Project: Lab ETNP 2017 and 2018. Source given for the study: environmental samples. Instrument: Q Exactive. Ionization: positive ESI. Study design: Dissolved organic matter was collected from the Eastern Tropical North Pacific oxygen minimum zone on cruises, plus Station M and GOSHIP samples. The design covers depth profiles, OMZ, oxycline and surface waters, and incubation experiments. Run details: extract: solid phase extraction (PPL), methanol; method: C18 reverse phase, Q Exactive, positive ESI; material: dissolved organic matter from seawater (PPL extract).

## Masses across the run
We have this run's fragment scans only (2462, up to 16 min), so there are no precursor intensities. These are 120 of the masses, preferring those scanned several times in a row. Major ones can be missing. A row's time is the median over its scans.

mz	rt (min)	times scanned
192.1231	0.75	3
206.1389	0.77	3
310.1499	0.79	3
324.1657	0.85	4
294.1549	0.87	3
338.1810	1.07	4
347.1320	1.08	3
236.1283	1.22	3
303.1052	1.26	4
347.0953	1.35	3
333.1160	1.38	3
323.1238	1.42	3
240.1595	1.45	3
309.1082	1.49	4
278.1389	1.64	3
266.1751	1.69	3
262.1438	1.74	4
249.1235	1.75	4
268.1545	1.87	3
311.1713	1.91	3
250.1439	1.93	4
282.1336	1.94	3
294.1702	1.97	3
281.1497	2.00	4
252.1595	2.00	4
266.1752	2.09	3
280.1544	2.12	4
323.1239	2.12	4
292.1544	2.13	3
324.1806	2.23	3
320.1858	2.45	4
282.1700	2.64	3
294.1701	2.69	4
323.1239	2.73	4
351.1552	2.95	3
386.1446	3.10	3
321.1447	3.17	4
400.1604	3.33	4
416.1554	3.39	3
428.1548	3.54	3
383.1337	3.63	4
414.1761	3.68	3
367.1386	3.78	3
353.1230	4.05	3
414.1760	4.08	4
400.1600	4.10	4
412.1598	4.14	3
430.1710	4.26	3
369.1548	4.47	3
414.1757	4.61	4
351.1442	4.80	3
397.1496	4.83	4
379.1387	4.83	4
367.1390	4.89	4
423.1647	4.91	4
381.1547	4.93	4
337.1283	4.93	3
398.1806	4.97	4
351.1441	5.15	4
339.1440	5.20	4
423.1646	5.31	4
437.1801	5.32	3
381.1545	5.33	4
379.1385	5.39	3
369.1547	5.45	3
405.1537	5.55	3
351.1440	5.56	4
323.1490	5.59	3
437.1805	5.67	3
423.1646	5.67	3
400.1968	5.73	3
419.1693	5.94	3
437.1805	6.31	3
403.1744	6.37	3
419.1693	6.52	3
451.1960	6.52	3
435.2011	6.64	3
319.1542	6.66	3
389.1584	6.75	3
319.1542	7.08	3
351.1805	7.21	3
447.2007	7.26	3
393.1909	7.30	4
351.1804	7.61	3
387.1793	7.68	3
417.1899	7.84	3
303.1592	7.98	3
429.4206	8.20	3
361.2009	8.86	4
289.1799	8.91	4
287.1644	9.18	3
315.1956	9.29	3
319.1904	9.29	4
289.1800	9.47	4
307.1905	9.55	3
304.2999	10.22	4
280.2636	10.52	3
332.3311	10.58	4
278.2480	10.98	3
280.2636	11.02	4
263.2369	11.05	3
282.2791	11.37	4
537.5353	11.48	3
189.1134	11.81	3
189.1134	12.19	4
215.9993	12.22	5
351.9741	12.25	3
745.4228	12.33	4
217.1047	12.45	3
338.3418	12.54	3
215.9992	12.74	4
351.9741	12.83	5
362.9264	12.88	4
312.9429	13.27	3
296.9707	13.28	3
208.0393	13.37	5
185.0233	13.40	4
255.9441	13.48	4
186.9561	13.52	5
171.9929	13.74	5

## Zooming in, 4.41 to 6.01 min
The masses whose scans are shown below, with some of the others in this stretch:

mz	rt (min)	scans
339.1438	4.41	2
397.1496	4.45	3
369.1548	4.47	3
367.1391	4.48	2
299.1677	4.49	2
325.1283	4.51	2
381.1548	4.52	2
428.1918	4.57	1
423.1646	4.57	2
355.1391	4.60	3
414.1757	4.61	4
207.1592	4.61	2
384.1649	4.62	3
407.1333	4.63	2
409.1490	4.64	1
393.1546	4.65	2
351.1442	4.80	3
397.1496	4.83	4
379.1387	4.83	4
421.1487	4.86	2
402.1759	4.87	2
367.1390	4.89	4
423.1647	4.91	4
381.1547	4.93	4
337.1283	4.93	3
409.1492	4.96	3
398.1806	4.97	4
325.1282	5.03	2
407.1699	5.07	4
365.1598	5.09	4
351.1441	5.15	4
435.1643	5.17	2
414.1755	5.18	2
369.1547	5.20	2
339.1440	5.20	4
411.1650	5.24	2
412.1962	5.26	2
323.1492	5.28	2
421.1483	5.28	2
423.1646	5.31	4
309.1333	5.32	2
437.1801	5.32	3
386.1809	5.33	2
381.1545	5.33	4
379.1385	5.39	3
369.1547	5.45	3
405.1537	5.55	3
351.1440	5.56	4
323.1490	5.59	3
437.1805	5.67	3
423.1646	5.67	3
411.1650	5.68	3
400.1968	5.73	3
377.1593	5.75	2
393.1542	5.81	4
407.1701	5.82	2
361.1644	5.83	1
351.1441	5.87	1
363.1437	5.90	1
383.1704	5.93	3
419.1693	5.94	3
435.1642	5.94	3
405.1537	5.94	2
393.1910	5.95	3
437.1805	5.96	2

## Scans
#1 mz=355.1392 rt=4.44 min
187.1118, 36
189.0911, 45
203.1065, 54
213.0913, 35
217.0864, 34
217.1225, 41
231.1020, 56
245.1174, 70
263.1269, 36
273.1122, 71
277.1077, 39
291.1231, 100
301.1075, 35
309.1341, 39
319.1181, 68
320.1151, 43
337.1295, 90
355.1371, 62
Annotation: C17H23O8+; most likely C17H22O8 as [M+H]+. No structure assigned. (p = 0.95).
Assigned peaks: 187.1118 C13H15O+ | 189.0911 C12H13O2+ | 203.1065 C13H15O2+ | 213.0913 C14H13O2+ | 217.0864 C13H13O3+ | 217.1225 C14H17O2+ | 231.1020 C14H15O3+ | 245.1174 C15H17O3+ | 273.1122 C16H17O4+ | 277.1077 C15H17O5+ (loss of C2H6O3) | 291.1231 C16H19O5+ (loss of CH2O2 + H2O) | 301.1075 C17H17O5+ (loss of 3 H2O) | 309.1341 C16H21O6+ (loss of CH2O2) | 319.1181 C17H19O6+ (loss of 2 H2O) | 355.1371 C17H23O8+ precursor

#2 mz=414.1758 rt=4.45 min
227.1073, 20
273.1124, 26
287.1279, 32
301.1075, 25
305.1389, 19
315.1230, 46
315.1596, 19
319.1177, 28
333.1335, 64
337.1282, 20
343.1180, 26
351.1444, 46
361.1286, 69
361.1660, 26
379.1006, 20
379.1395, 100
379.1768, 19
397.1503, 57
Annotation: Ion formula C19H28NO9+; adduct and structure open. (p = 1.00).
Assigned peaks: 227.1073 C15H15O2+ | 273.1124 C16H17O4+ | 287.1279 C17H19O4+ | 301.1075 C17H17O5+ | 305.1389 C17H21O5+ | 315.1230 C18H19O5+ | 319.1177 C17H19O6+ | 333.1335 C18H21O6+ | 337.1282 C17H21O7+ (loss of C2H7NO2) | 343.1180 C19H19O6+ | 351.1444 C18H23O7+ (loss of CH5NO2) | 361.1286 C19H21O7+ (loss of 2 H2O + NH3) | 379.1395 C19H23O8+ (loss of H2O + NH3) | 397.1503 C19H25O9+ (loss of NH3)

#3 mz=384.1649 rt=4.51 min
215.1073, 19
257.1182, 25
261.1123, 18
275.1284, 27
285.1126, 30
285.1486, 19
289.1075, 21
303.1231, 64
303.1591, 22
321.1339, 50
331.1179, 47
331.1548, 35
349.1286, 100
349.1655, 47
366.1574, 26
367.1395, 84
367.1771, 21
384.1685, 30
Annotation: C18H26NO8+; most likely C18H22O8 as [M+NH4]+. No structure assigned. (p = 0.96).
Assigned peaks: 215.1073 C14H15O2+ | 257.1182 C16H17O3+ | 261.1123 C15H17O4+ | 275.1284 C16H19O4+ | 285.1126 C17H17O4+ | 289.1075 C16H17O5+ | 303.1231 C17H19O5+ | 321.1339 C17H21O6+ (loss of CH5NO2) | 331.1179 C18H19O6+ (loss of 2 H2O + NH3) | 349.1286 C18H21O7+ (loss of H2O + NH3) | 367.1395 C18H23O8+ (loss of NH3) | 384.1685 C18H26NO8+ precursor

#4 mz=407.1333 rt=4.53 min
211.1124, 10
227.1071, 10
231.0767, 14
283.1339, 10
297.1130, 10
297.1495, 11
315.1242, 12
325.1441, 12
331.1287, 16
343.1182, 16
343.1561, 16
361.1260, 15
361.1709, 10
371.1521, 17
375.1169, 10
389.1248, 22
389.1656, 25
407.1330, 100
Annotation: Ion formula probably C20H23O9+.

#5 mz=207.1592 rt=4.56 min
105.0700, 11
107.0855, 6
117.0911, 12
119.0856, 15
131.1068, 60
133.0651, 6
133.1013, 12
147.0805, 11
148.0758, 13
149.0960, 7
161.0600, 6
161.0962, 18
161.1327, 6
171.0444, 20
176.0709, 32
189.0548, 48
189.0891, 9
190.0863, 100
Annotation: C10H23O4+; most likely C10H22O4 as [M+H]+. No structure assigned. Some main peaks are unassigned, so the spectrum may be mixed.

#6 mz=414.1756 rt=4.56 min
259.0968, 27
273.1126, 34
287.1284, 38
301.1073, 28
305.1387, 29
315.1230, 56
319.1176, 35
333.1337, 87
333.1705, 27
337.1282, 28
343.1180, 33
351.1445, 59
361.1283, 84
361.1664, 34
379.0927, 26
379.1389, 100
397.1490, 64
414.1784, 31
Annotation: C19H28NO9+; most likely C19H24O9 as [M+NH4]+. No structure assigned. (p = 0.98).
Assigned peaks: 273.1126 C16H17O4+ | 287.1284 C17H19O4+ | 301.1073 C17H17O5+ | 305.1387 C17H21O5+ | 315.1230 C18H19O5+ | 319.1176 C17H19O6+ | 333.1337 C18H21O6+ | 337.1282 C17H21O7+ (loss of C2H7NO2) | 343.1180 C19H19O6+ | 351.1445 C18H23O7+ (loss of CH5NO2) | 361.1283 C19H21O7+ (loss of 2 H2O + NH3) | 379.1389 C19H23O8+ (loss of H2O + NH3) | 397.1490 C19H25O9+ (loss of NH3) | 414.1784 C19H28NO9+ precursor

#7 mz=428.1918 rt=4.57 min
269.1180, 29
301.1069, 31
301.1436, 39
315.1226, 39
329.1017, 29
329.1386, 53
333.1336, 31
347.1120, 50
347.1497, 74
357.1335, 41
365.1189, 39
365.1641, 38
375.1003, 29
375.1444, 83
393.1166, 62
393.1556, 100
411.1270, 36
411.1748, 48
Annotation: C20H30NO9+; most likely C20H26O9 as [M+NH4]+. No structure assigned. (p = 0.97).
Assigned peaks: 269.1180 C17H17O3+ | 301.1069 C17H17O5+ | 301.1436 C18H21O4+ | 315.1226 C18H19O5+ | 329.1017 C18H17O6+ | 329.1386 C19H21O5+ | 333.1336 C18H21O6+ | 347.1120 C18H19O7+ | 347.1497 C19H23O6+ | 357.1335 C20H21O6+ | 375.1444 C20H23O7+ (loss of 2 H2O + NH3) | 393.1556 C20H25O8+ (loss of H2O + NH3)

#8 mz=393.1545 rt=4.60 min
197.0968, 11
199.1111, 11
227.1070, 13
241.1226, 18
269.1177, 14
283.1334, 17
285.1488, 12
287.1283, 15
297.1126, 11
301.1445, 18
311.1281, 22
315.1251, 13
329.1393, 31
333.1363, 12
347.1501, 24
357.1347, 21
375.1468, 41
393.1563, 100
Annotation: Ion formula C20H25O8+; adduct and structure open. (p = 1.00).
Assigned peaks: 197.0968 C14H13O+ | 199.1111 C14H15O+ | 227.1070 C15H15O2+ | 241.1226 C16H17O2+ | 269.1177 C17H17O3+ | 283.1334 C18H19O3+ | 285.1488 C18H21O3+ | 287.1283 C17H19O4+ | 297.1126 C18H17O4+ | 301.1445 C18H21O4+ (loss of C2H4O4) | 311.1281 C19H19O4+ | 329.1393 C19H21O5+ (loss of CH2O2 + H2O) | 347.1501 C19H23O6+ (loss of CH2O2) | 393.1563 C20H25O8+ precursor

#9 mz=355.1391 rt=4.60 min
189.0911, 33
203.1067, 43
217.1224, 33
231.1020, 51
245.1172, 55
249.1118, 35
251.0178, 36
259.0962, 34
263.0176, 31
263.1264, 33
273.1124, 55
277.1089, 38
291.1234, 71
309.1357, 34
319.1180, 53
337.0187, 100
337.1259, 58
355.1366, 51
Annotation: Precursor loses 2 H2O to 319.1180, CH2O2 + H2O to 291.1234. Formula: undetermined. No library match.

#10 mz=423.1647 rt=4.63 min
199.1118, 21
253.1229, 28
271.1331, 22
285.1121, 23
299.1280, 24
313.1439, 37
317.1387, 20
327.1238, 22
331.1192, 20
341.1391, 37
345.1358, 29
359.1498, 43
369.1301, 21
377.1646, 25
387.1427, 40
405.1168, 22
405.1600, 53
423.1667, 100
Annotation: C21H27O9+; most likely C21H26O9 as [M+H]+. No structure assigned. (p = 0.91). Class: Prenol lipids.
Assigned peaks: 199.1118 C14H15O+ | 253.1229 C17H17O2+ | 271.1331 C17H19O3+ | 285.1121 C17H17O4+ | 299.1280 C18H19O4+ | 313.1439 C19H21O4+ | 317.1387 C18H21O5+ | 327.1238 C19H19O5+ | 341.1391 C20H21O5+ | 359.1498 C20H23O6+ (loss of CH2O2 + H2O) | 423.1667 C21H27O9+ precursor

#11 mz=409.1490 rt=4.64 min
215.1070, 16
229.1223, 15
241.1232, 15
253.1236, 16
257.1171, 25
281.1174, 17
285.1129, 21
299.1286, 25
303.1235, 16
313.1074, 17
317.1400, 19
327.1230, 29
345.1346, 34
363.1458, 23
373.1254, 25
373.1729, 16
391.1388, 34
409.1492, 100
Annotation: Tentatively Eurycomanone, C=C1C(O)C2(O)OCC34C(CC5C(C)=CC(=O)C(O)C5(C)C23)OC(=O)C(O)C14O or a related isomer (C20H24O9, [M+H]+). (p = 0.56).
Assigned peaks: 215.1070 C14H15O2+ | 229.1223 C15H17O2+ | 241.1232 C16H17O2+ | 257.1171 C16H17O3+ | 281.1174 C18H17O3+ | 285.1129 C17H17O4+ | 299.1286 C18H19O4+ | 303.1235 C17H19O5+ | 313.1074 C18H17O5+ | 327.1230 C19H19O5+ | 345.1346 C19H21O6+ (loss of CH2O2 + H2O) | 391.1388 C20H23O8+ (loss of H2O) | 409.1492 C20H25O9+ precursor
Chance of each structure for C20H24O9 [M+H]+: Eurycomanone, C=C1C(O)C2(O)OCC34C(CC5C(C)=CC(=O)C(O)C5(C)C23)OC(=O)C(O)C14O 19% | CC1C(=O)OC2C(O)C34C5CC(C(C)(C)C)C36CC(=O)OC6OC4(C(=O)O5)C12O 9% | CC1=CC(=O)C(O)C2(C)C1CC1OC(=O)C(O)C3(O)C(C)C4(O)C(=O)OCC13C42 7% | something else 65%

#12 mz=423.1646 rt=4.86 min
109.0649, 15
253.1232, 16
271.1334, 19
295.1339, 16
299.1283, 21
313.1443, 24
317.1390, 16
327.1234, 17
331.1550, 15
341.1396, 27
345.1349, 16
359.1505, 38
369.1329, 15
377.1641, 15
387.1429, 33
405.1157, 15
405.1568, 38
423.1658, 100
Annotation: C21H27O9+; most likely C21H26O9 as [M+H]+. No structure assigned. (p = 0.93). Class: Prenol lipids.
Assigned peaks: 109.0649 C7H9O+ | 253.1232 C17H17O2+ | 271.1334 C17H19O3+ | 295.1339 C19H19O3+ | 299.1283 C18H19O4+ | 313.1443 C19H21O4+ | 317.1390 C18H21O5+ | 327.1234 C19H19O5+ | 331.1550 C19H23O5+ (loss of C2H4O4) | 341.1396 C20H21O5+ | 369.1329 C21H21O6+ (loss of 3 H2O) | 387.1429 C21H23O7+ (loss of 2 H2O) | 423.1658 C21H27O9+ precursor

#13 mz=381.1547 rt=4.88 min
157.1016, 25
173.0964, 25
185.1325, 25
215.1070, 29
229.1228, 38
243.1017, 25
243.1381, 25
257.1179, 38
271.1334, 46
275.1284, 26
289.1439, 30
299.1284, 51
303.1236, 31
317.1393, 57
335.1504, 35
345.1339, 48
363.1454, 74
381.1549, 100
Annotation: C19H25O8+; most likely C19H24O8 as [M+H]+. No structure assigned. (p = 0.95).
Assigned peaks: 157.1016 C12H13+ | 173.0964 C12H13O+ | 185.1325 C14H17+ | 215.1070 C14H15O2+ | 229.1228 C15H17O2+ | 243.1017 C15H15O3+ | 243.1381 C16H19O2+ | 257.1179 C16H17O3+ | 271.1334 C17H19O3+ | 275.1284 C16H19O4+ | 289.1439 C17H21O4+ (loss of C2H4O4) | 299.1284 C18H19O4+ | 303.1236 C17H19O5+ (loss of C2H6O3) | 317.1393 C18H21O5+ (loss of CH2O2 + H2O) | 345.1339 C19H21O6+ (loss of 2 H2O) | 381.1549 C19H25O8+ precursor

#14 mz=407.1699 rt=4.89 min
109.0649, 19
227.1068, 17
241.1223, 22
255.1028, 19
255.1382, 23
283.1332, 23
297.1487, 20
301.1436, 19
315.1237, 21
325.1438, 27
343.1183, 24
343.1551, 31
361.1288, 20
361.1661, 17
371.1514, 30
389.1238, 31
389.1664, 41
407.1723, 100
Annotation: C21H27O8+; most likely C21H26O8 as [M+H]+. No structure assigned. (p = 0.74).
Assigned peaks: 109.0649 C7H9O+ | 227.1068 C15H15O2+ | 241.1223 C16H17O2+ | 255.1382 C17H19O2+ | 283.1332 C18H19O3+ | 297.1487 C19H21O3+ | 301.1436 C18H21O4+ | 315.1237 C18H19O5+ (loss of C3H8O3) | 325.1438 C20H21O4+ | 343.1183 C19H19O6+ | 343.1551 C20H23O5+ (loss of CH2O2 + H2O) | 361.1288 C19H21O7+ (loss of C2H6O) | 407.1723 C21H27O8+ precursor

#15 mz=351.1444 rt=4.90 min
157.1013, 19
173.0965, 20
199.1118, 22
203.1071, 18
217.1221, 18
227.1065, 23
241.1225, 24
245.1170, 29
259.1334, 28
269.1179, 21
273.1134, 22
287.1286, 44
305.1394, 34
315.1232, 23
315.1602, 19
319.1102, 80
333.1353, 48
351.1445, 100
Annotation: C18H23O7+; most likely C18H22O7 as [M+H]+. No structure assigned. (p = 0.88).
Assigned peaks: 157.1013 C12H13+ | 173.0965 C12H13O+ | 199.1118 C14H15O+ | 203.1071 C13H15O2+ | 217.1221 C14H17O2+ | 227.1065 C15H15O2+ | 241.1225 C16H17O2+ | 245.1170 C15H17O3+ | 259.1334 C16H19O3+ (loss of C2H4O4) | 269.1179 C17H17O3+ | 287.1286 C17H19O4+ (loss of CH2O2 + H2O) | 305.1394 C17H21O5+ (loss of CH2O2) | 315.1232 C18H19O5+ (loss of 2 H2O) | 351.1445 C18H23O7+ precursor

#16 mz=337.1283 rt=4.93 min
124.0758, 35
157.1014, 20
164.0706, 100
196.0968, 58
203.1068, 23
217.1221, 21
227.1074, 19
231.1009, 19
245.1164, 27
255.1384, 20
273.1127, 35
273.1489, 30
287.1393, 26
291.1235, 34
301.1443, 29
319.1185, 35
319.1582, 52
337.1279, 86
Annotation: Ion formula probably C17H21O7+. (p = 0.77).
Assigned peaks: 157.1014 C12H13+ | 203.1068 C13H15O2+ | 217.1221 C14H17O2+ | 227.1074 C15H15O2+ | 231.1009 C14H15O3+ | 273.1127 C16H17O4+ (loss of CH2O2 + H2O) | 291.1235 C16H19O5+ (loss of CH2O2) | 319.1185 C17H19O6+ (loss of H2O) | 337.1279 C17H21O7+ precursor

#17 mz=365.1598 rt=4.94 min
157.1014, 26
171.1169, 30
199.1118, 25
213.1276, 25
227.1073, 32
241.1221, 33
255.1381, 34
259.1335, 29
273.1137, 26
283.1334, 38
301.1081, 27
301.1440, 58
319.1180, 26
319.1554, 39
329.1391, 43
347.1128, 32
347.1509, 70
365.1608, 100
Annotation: C19H25O7+; most likely C19H24O7 as [M+H]+. No structure assigned. (p = 0.90).
Assigned peaks: 157.1014 C12H13+ | 171.1169 C13H15+ | 199.1118 C14H15O+ | 213.1276 C15H17O+ | 227.1073 C15H15O2+ | 241.1221 C16H17O2+ | 255.1381 C17H19O2+ | 259.1335 C16H19O3+ | 283.1334 C18H19O3+ | 301.1081 C17H17O5+ | 301.1440 C18H21O4+ (loss of CH2O2 + H2O) | 319.1180 C17H19O6+ (loss of C2H6O) | 329.1391 C19H21O5+ (loss of 2 H2O) | 365.1608 C19H25O7+ precursor

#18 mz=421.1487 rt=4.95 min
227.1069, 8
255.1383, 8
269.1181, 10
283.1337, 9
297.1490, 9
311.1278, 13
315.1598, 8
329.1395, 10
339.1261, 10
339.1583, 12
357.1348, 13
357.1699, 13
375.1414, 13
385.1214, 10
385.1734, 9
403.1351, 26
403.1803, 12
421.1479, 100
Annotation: Ion formula C21H25O9+; adduct and structure open. (p = 0.92).
Assigned peaks: 227.1069 C15H15O2+ | 255.1383 C17H19O2+ | 269.1181 C17H17O3+ | 283.1337 C18H19O3+ | 297.1490 C19H21O3+ | 311.1278 C19H19O4+ | 315.1598 C19H23O4+ | 329.1395 C19H21O5+ (loss of C2H4O4) | 421.1479 C21H25O9+ precursor

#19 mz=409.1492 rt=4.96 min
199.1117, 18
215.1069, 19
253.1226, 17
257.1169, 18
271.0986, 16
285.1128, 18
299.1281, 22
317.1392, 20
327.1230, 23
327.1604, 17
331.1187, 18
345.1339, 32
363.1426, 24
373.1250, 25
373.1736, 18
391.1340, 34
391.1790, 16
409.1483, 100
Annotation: Ion formula C20H25O9+; adduct and structure open. (p = 1.00).
Assigned peaks: 199.1117 C14H15O+ | 215.1069 C14H15O2+ | 253.1226 C17H17O2+ | 257.1169 C16H17O3+ | 285.1128 C17H17O4+ | 299.1281 C18H19O4+ | 317.1392 C18H21O5+ (loss of C2H4O4) | 327.1230 C19H19O5+ | 331.1187 C18H19O6+ (loss of C2H6O3) | 345.1339 C19H21O6+ (loss of CH2O2 + H2O) | 409.1483 C20H25O9+ precursor

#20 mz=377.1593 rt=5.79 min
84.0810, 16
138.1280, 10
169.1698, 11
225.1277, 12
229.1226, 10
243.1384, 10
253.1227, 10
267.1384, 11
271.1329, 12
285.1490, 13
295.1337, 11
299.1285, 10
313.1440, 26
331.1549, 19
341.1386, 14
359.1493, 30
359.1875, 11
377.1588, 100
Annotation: Precursor loses H2O to 359.1493, 2 H2O to 341.1386, CH2O2 to 331.1549, CH2O2 + H2O to 313.1440. Low-mass fragments fit 169.1698 C10H21N2+, 138.1280 C9H16N+, 84.0810 C5H10N+. Often a marker: 84.0810 (lysine or pipecolate immonium); isomers are possible. Formula: undetermined. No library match.

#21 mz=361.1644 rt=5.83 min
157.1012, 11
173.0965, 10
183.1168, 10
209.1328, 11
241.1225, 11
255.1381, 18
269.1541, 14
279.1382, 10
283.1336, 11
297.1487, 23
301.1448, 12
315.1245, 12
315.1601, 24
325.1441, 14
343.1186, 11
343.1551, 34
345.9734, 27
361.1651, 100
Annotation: C20H25O6+; most likely C20H24O6 as [M+H]+. No structure assigned. (p = 0.77).
Assigned peaks: 157.1012 C12H13+ | 173.0965 C12H13O+ | 183.1168 C14H15+ | 209.1328 C16H17+ | 241.1225 C16H17O2+ | 255.1381 C17H19O2+ | 269.1541 C18H21O2+ (loss of C2H4O4) | 279.1382 C19H19O2+ | 283.1336 C18H19O3+ (loss of C2H6O3) | 297.1487 C19H21O3+ (loss of CH2O2 + H2O) | 315.1601 C19H23O4+ (loss of CH2O2) | 325.1441 C20H21O4+ (loss of 2 H2O) | 343.1551 C20H23O5+ (loss of H2O) | 361.1651 C20H25O6+ precursor

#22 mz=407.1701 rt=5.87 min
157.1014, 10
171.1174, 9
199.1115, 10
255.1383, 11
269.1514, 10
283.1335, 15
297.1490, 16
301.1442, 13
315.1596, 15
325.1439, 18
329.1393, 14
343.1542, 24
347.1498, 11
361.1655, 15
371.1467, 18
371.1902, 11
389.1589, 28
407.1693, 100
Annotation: C21H27O8+; most likely C21H26O8 as [M+H]+. No structure assigned. (p = 0.84).
Assigned peaks: 157.1014 C12H13+ | 171.1174 C13H15+ | 199.1115 C14H15O+ | 255.1383 C17H19O2+ | 283.1335 C18H19O3+ | 297.1490 C19H21O3+ | 301.1442 C18H21O4+ | 315.1596 C19H23O4+ (loss of C2H4O4) | 325.1439 C20H21O4+ | 329.1393 C19H21O5+ (loss of C2H6O3) | 343.1542 C20H23O5+ (loss of CH2O2 + H2O) | 347.1498 C19H23O6+ (loss of C2H4O2) | 361.1655 C20H25O6+ (loss of CH2O2) | 389.1589 C21H25O7+ (loss of H2O) | 407.1693 C21H27O8+ precursor

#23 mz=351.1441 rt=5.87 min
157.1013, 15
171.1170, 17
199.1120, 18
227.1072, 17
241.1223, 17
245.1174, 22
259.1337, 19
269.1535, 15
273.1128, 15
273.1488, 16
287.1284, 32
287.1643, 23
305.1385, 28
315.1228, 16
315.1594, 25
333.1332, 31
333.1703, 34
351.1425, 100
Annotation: C18H23O7+; most likely C18H22O7 as [M+H]+. No structure assigned. (p = 0.88).
Assigned peaks: 157.1013 C12H13+ | 171.1170 C13H15+ | 199.1120 C14H15O+ | 227.1072 C15H15O2+ | 241.1223 C16H17O2+ | 245.1174 C15H17O3+ | 259.1337 C16H19O3+ (loss of C2H4O4) | 273.1128 C16H17O4+ (loss of C2H6O3) | 273.1488 C17H21O3+ (loss of CH2O4) | 287.1284 C17H19O4+ (loss of CH2O2 + H2O) | 305.1385 C17H21O5+ (loss of CH2O2) | 315.1228 C18H19O5+ (loss of 2 H2O) | 333.1332 C18H21O6+ (loss of H2O) | 351.1425 C18H23O7+ precursor

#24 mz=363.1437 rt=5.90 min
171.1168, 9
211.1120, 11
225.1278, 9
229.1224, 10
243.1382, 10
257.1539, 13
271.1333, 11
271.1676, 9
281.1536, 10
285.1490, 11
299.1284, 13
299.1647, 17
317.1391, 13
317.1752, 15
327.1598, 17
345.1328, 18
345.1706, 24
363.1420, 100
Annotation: C19H23O7+; most likely C19H22O7 as [M+H]+. No structure assigned. (p = 0.90).
Assigned peaks: 171.1168 C13H15+ | 211.1120 C15H15O+ | 225.1278 C16H17O+ | 229.1224 C15H17O2+ | 243.1382 C16H19O2+ | 257.1539 C17H21O2+ | 271.1333 C17H19O3+ (loss of C2H4O4) | 285.1490 C18H21O3+ (loss of CH2O4) | 299.1284 C18H19O4+ (loss of CH2O2 + H2O) | 317.1391 C18H21O5+ (loss of CH2O2) | 345.1328 C19H21O6+ (loss of H2O) | 363.1420 C19H23O7+ precursor

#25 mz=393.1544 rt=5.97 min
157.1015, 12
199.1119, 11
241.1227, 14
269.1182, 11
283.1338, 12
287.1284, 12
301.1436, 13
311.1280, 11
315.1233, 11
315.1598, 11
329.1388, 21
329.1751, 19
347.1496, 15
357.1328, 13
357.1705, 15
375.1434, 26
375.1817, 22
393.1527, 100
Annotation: C20H25O8+; most likely C20H24O8 as [M+H]+. No structure assigned. (p = 0.89).
Assigned peaks: 157.1015 C12H13+ | 199.1119 C14H15O+ | 241.1227 C16H17O2+ | 269.1182 C17H17O3+ | 283.1338 C18H19O3+ | 287.1284 C17H19O4+ | 301.1436 C18H21O4+ (loss of C2H4O4) | 311.1280 C19H19O4+ | 315.1233 C18H19O5+ (loss of C2H6O3) | 315.1598 C19H23O4+ (loss of CH2O4) | 329.1388 C19H21O5+ (loss of CH2O2 + H2O) | 347.1496 C19H23O6+ (loss of CH2O2) | 357.1328 C20H21O6+ (loss of 2 H2O) | 375.1434 C20H23O7+ (loss of H2O) | 393.1527 C20H25O8+ precursor

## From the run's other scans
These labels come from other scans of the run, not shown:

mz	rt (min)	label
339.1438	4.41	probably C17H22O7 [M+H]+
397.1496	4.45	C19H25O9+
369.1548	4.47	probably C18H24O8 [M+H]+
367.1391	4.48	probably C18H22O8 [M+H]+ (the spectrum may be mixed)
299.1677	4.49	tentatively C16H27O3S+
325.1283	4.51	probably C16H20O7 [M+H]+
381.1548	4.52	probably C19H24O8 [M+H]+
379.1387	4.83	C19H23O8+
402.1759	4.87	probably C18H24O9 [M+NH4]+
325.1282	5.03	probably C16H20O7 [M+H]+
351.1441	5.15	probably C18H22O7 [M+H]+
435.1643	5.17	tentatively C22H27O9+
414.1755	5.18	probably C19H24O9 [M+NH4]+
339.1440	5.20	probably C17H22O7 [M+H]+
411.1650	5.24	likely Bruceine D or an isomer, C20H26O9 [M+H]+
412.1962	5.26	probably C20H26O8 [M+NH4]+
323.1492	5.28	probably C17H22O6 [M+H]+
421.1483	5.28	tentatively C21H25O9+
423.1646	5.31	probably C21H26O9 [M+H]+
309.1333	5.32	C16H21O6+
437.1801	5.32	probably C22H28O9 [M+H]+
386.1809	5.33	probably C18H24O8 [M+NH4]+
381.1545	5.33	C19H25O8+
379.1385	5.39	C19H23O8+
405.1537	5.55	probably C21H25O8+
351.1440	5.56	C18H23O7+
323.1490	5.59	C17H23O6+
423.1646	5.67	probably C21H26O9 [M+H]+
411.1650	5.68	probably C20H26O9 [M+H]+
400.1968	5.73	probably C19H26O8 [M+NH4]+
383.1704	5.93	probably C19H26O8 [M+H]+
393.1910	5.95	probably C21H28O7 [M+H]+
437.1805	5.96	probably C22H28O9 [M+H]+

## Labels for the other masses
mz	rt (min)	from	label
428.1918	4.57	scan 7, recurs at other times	probably C20H26O9 [M+NH4]+ (perhaps background, or a peak's tail)
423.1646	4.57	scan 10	probably C21H26O9 [M+H]+
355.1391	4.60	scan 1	probably C17H22O8 [M+H]+
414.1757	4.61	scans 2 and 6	probably C19H24O9 [M+NH4]+
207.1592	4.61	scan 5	probably C10H22O4 [M+H]+ (the spectrum may be mixed)
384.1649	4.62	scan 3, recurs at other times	probably C18H22O8 [M+NH4]+ (perhaps background, or a peak's tail)
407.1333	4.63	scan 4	tentatively C20H23O9+
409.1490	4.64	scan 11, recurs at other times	tentatively Eurycomanone or an isomer, C20H24O9 [M+H]+ (perhaps background, or a peak's tail)
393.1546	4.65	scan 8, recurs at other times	C20H25O8+ (perhaps background, or a peak's tail)
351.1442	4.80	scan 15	probably C18H22O7 [M+H]+
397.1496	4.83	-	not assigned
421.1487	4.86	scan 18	C21H25O9+
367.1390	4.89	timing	probably [M+H-H2O]+ of the molecule that gives 402.1759 (C18H24O9)
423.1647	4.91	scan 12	probably C21H26O9 [M+H]+
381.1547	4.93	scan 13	probably C19H24O8 [M+H]+
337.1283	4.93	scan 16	tentatively C17H21O7+
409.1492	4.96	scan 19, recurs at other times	C20H25O9+ (perhaps background, or a peak's tail)
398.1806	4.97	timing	probably [M+NH4]+ of the molecule that gives 381.1547 (C19H24O8)
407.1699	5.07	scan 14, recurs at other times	probably C21H26O8 [M+H]+ (perhaps background, or a peak's tail)
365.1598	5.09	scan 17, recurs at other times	probably C19H24O7 [M+H]+ (perhaps background, or a peak's tail)
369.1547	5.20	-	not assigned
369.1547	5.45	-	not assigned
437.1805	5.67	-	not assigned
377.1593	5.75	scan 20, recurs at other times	not assigned (perhaps background, or a peak's tail)
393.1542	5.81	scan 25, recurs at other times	probably C20H24O8 [M+H]+ (perhaps background, or a peak's tail)
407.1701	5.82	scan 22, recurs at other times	probably C21H26O8 [M+H]+ (perhaps background, or a peak's tail)
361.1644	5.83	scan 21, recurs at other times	probably C20H24O6 [M+H]+ (perhaps background, or a peak's tail)
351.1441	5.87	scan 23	probably C18H22O7 [M+H]+
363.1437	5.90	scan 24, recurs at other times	probably C19H22O7 [M+H]+ (perhaps background, or a peak's tail)
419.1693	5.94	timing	probably [M+H-H2O]+ of the molecule that gives 437.1805 (C22H28O9)
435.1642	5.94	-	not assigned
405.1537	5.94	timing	probably [M+Na]+ of the molecule that gives 383.1704 (C19H26O8)

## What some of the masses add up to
- At 4.87 min, 2 masses probably come from one molecule, C18H24O9: 402.1759 [M+NH4]+ and 367.1390 [M+H-H2O]+.
- At 4.93 min, 2 masses probably come from one molecule, C19H24O8: 381.1547 [M+H]+ and 398.1806 [M+NH4]+.
- At 5.93 min, 2 masses probably come from one molecule, C19H26O8: 383.1704 [M+H]+ and 405.1537 [M+Na]+.
- At 5.96 min, 2 masses probably come from one molecule, C22H28O9: 437.1805 [M+H]+ and 419.1693 [M+H-H2O]+.